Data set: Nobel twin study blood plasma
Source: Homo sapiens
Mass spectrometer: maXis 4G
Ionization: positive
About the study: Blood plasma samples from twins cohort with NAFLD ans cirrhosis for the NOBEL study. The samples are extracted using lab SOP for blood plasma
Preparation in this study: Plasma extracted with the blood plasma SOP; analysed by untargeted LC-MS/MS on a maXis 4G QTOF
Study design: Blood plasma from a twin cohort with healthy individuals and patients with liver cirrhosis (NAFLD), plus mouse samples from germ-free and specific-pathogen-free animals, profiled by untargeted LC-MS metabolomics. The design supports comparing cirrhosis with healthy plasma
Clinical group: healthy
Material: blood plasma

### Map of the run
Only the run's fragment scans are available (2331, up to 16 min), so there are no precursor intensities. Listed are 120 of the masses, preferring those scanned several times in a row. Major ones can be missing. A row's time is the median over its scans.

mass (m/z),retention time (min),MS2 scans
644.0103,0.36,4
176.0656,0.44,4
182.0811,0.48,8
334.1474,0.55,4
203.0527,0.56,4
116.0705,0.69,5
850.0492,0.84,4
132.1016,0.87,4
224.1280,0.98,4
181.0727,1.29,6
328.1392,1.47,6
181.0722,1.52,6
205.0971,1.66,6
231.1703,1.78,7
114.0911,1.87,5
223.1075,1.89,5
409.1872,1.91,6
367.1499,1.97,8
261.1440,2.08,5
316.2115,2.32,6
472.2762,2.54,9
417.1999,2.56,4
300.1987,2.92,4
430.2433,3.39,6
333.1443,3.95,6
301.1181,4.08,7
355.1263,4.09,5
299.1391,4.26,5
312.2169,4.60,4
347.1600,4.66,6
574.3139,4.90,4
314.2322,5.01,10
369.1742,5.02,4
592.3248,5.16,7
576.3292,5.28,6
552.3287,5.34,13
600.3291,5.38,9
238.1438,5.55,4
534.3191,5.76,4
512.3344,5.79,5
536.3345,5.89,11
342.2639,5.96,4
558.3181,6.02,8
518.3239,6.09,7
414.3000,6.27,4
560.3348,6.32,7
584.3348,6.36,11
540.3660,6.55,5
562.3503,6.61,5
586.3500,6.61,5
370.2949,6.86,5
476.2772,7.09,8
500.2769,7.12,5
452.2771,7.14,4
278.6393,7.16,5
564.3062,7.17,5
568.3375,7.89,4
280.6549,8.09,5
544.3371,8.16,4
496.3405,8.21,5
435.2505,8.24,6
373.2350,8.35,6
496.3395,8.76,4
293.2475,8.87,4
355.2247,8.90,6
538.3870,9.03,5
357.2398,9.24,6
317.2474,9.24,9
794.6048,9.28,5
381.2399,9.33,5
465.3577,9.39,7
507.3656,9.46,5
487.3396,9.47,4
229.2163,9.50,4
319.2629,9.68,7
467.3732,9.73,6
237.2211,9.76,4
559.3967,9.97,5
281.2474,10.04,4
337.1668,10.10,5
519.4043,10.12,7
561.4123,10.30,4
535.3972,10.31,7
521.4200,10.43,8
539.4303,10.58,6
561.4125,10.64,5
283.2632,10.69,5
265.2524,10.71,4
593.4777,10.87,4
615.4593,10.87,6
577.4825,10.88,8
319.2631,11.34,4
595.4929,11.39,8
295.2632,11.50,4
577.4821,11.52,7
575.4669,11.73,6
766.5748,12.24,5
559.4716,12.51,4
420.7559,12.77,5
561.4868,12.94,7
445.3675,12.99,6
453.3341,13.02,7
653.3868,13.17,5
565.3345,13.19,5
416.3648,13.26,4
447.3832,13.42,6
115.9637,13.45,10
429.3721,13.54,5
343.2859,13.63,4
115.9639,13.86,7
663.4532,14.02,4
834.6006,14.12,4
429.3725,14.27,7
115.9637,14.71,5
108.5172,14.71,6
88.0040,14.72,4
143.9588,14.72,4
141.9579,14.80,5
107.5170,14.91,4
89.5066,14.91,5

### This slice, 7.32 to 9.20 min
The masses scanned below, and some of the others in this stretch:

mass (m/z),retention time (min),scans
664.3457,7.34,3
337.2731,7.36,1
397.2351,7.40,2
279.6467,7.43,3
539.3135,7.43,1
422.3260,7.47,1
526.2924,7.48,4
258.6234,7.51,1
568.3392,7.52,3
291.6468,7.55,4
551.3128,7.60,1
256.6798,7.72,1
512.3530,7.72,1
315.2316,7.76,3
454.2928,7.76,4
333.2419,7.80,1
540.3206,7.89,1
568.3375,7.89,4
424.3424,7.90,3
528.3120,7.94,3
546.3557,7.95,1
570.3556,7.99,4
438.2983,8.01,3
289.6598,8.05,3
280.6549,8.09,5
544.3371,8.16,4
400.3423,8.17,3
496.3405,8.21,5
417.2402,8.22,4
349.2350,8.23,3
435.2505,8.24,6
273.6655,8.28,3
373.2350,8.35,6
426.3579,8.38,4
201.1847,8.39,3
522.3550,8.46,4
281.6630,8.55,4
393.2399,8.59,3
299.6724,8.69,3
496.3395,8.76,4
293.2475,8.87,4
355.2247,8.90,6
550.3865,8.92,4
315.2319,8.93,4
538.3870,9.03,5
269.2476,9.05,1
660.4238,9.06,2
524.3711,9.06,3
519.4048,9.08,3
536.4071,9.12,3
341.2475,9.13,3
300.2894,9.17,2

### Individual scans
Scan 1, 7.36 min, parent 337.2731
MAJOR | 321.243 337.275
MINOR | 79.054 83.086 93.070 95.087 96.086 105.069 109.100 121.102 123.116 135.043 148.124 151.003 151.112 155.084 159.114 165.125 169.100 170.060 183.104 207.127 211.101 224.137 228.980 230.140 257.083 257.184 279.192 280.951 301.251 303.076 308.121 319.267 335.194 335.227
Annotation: [M+H]+ of C21H36O3; best candidate, uncertain: Pregnanetriol, CC(O)C1(O)CCC2C3CCC4CC(O)CCC4(C)C3CCC21C.

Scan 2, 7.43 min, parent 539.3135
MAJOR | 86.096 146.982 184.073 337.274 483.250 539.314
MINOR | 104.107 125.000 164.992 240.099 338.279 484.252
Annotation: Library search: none. Formula: undetermined. Mass differences fit C4H8 to 483.250. Low-mass fragments fit 104.107 C5H14NO+, 86.096 C5H12N+.

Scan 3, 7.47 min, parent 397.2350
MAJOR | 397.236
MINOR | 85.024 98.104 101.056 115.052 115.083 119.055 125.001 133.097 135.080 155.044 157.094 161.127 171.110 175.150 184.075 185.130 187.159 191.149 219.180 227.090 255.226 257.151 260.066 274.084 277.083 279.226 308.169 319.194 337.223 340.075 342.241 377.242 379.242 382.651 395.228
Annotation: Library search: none. Formula: undetermined. Low-mass fragments fit 135.080 C9H11O+, 133.097 C5H13N2O2+.

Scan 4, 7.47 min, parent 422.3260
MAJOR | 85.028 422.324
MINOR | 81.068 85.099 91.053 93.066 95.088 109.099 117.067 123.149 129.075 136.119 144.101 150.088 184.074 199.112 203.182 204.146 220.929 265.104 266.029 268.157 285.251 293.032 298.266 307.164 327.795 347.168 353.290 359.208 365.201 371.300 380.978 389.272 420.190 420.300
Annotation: Tentative composition C25H44NO4+.

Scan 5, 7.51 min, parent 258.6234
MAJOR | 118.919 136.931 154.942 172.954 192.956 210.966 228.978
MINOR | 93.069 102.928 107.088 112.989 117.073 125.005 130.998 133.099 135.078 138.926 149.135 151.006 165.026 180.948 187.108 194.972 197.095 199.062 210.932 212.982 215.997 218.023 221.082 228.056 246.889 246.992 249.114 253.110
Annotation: Likely inorganic or metal-containing ion. Confidence 0.80.

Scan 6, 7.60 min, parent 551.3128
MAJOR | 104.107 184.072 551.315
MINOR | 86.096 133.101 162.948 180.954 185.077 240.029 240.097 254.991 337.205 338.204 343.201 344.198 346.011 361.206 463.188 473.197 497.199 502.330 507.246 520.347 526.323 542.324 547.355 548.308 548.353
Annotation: Tentative composition C30H48O7P+. Another ion of the same compound would help confirm this.

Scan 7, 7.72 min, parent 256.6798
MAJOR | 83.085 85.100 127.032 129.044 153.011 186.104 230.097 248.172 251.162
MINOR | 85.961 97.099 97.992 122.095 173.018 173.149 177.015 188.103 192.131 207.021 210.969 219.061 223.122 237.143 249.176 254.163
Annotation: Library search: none. Formula: undetermined.

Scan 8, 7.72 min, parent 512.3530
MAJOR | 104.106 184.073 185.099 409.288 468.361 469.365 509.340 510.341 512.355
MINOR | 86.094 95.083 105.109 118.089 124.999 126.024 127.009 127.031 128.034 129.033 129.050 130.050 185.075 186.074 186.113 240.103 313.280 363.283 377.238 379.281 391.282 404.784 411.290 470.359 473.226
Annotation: Tentative composition C25H55NO5PS+.

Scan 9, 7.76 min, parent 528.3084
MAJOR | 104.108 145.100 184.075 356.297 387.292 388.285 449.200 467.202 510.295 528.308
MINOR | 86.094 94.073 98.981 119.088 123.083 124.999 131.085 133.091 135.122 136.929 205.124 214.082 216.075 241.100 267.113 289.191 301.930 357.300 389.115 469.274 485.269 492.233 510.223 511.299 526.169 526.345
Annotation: Tentative composition C27H47NO7P+. This scan alone may not settle the call.

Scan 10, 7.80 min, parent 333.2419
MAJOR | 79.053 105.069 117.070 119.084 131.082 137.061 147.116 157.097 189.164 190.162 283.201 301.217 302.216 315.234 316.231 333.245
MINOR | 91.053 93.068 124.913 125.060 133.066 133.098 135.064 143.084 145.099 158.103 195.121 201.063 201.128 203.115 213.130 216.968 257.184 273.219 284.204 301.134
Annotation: The ion is C21H33O3+.

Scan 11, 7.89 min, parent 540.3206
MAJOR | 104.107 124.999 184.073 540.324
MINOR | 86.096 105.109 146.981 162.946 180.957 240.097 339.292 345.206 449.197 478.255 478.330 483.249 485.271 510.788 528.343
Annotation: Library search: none. Formula: undetermined. Low-mass fragments fit 104.107 C5H14NO+, 86.096 C5H12N+. Possible markers: 104.107 (choline).

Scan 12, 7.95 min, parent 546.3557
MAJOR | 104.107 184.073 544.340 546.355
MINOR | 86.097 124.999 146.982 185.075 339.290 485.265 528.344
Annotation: Likely the lipid LPC 20:3 (C28H52NO7P, [M+H]+). Confidence 0.72.
Peaks:
  86.097 C5H12N+
  104.107 C5H14NO+
  124.999 C2H6O4P+
  184.073 C5H15NO4P+
  339.290 C21H39O3+
  528.344 C28H51NO6P+ (H2O lost)
  546.355 precursor

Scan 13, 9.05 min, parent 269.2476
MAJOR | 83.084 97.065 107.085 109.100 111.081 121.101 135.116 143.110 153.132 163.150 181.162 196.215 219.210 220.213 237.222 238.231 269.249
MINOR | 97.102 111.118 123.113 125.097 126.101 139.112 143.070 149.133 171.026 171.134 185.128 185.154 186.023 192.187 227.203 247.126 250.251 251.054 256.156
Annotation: A weak lead: FA 16:1 methyl ester, C17H32O2, [M+H]+. Confidence 0.56.
Peaks:
  97.065 C6H9O+
  107.085 C8H11+
  109.100 C8H13+
  111.081 C7H11O+
  121.101 C9H13+
  125.097 C8H13O+
  135.116 C10H15+
  139.112 C9H15O+
  185.154 C11H21O2+ (C6H12 lost)
  219.210 C16H27+
  237.222 C16H29O+ (CH4O lost)
  269.249 precursor

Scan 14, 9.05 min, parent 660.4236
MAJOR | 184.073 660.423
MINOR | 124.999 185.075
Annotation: Tentative composition C34H63NO9P+. This scan alone may not settle the call. Confidence 0.75.
Peaks:
  124.999 C2H6O4P+
  184.073 C5H15NO4P+
  660.423 precursor

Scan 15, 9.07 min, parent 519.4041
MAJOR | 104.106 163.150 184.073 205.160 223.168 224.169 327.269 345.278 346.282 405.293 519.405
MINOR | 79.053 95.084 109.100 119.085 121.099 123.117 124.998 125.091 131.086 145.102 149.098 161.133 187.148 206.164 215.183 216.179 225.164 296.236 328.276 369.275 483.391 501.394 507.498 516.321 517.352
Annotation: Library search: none. Formula: undetermined. Low-mass fragments fit 131.086 C10H11+, 119.085 C9H11+.

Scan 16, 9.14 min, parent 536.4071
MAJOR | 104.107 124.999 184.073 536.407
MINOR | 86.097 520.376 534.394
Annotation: A weak lead: LPC O-20:1, C28H58NO6P, [M+H]+. Confidence 0.54.
Peaks:
  86.097 C5H12N+
  104.107 C5H14NO+
  124.999 C2H6O4P+
  184.073 C5H15NO4P+
  520.376 C27H55NO6P+ (CH4 lost)
  536.407 precursor

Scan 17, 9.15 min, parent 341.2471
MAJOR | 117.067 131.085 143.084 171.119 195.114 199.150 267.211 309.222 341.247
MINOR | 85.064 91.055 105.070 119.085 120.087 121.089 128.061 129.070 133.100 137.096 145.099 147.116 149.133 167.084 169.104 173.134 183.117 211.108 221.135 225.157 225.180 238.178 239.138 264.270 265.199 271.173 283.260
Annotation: Tentative composition C23H33O2+.

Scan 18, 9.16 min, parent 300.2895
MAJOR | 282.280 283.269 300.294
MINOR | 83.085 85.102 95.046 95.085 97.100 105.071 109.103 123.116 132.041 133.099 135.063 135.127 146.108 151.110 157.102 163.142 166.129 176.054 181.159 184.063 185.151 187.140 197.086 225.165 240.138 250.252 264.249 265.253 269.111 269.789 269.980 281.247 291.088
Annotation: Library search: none. Formula: undetermined. Mass differences fit H2O + NH3 to 265.253. Low-mass fragments fit 95.085 C7H11+.

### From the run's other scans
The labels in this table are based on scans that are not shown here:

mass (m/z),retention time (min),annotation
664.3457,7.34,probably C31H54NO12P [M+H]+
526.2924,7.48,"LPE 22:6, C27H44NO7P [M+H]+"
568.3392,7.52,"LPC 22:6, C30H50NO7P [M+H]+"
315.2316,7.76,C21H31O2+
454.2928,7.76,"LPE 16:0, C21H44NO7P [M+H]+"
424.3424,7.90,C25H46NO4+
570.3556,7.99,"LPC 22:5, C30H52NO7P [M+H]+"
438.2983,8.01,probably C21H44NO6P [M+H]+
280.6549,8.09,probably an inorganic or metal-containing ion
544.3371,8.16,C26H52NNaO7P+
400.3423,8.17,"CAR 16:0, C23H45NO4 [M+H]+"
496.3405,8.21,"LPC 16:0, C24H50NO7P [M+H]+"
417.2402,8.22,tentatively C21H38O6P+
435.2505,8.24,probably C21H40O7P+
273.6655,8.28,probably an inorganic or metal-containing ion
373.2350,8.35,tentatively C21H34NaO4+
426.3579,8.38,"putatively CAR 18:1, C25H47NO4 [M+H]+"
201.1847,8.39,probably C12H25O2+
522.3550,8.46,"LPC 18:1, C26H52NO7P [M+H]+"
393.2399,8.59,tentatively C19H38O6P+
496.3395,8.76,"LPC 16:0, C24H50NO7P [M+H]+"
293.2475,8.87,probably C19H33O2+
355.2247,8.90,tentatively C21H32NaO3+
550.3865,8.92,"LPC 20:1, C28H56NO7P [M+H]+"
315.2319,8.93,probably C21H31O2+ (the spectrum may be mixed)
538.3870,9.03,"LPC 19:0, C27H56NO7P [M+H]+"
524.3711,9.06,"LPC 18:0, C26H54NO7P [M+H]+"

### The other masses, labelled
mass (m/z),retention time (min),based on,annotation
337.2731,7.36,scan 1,"tentatively Pregnanetriol, C21H36O3 [M+H]+"
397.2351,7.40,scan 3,unassigned
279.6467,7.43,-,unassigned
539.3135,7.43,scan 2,unassigned
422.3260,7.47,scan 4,tentatively C25H44NO4+
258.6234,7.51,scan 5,probably an inorganic or metal-containing ion
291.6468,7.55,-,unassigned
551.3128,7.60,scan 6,tentatively C30H48O7P+
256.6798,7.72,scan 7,unassigned
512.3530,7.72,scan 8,tentatively C25H55NO5PS+
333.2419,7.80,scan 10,probably C21H33O3+
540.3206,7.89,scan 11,unassigned
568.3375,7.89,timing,probably [M+Na]+ of the molecule that gives 546.3557 (likely LPC 20:3)
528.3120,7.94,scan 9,tentatively C27H47NO7P+
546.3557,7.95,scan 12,"likely LPC 20:3, C28H52NO7P [M+H]+"
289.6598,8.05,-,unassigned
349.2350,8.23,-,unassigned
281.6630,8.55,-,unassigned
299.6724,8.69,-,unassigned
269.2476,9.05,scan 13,"tentatively FA 16:1 methyl ester, C17H32O2 [M+H]+"
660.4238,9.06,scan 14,tentatively C34H63NO9P+
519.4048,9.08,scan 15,unassigned
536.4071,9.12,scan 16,"tentatively LPC O-20:1, C28H58NO6P [M+H]+"
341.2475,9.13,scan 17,tentatively C23H33O2+
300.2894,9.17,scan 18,unassigned

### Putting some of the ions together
- At 7.95 min, 2 masses probably come from one molecule, likely LPC 20:3 (C28H52NO7P): 546.3557 [M+H]+ and 568.3375 [M+Na]+.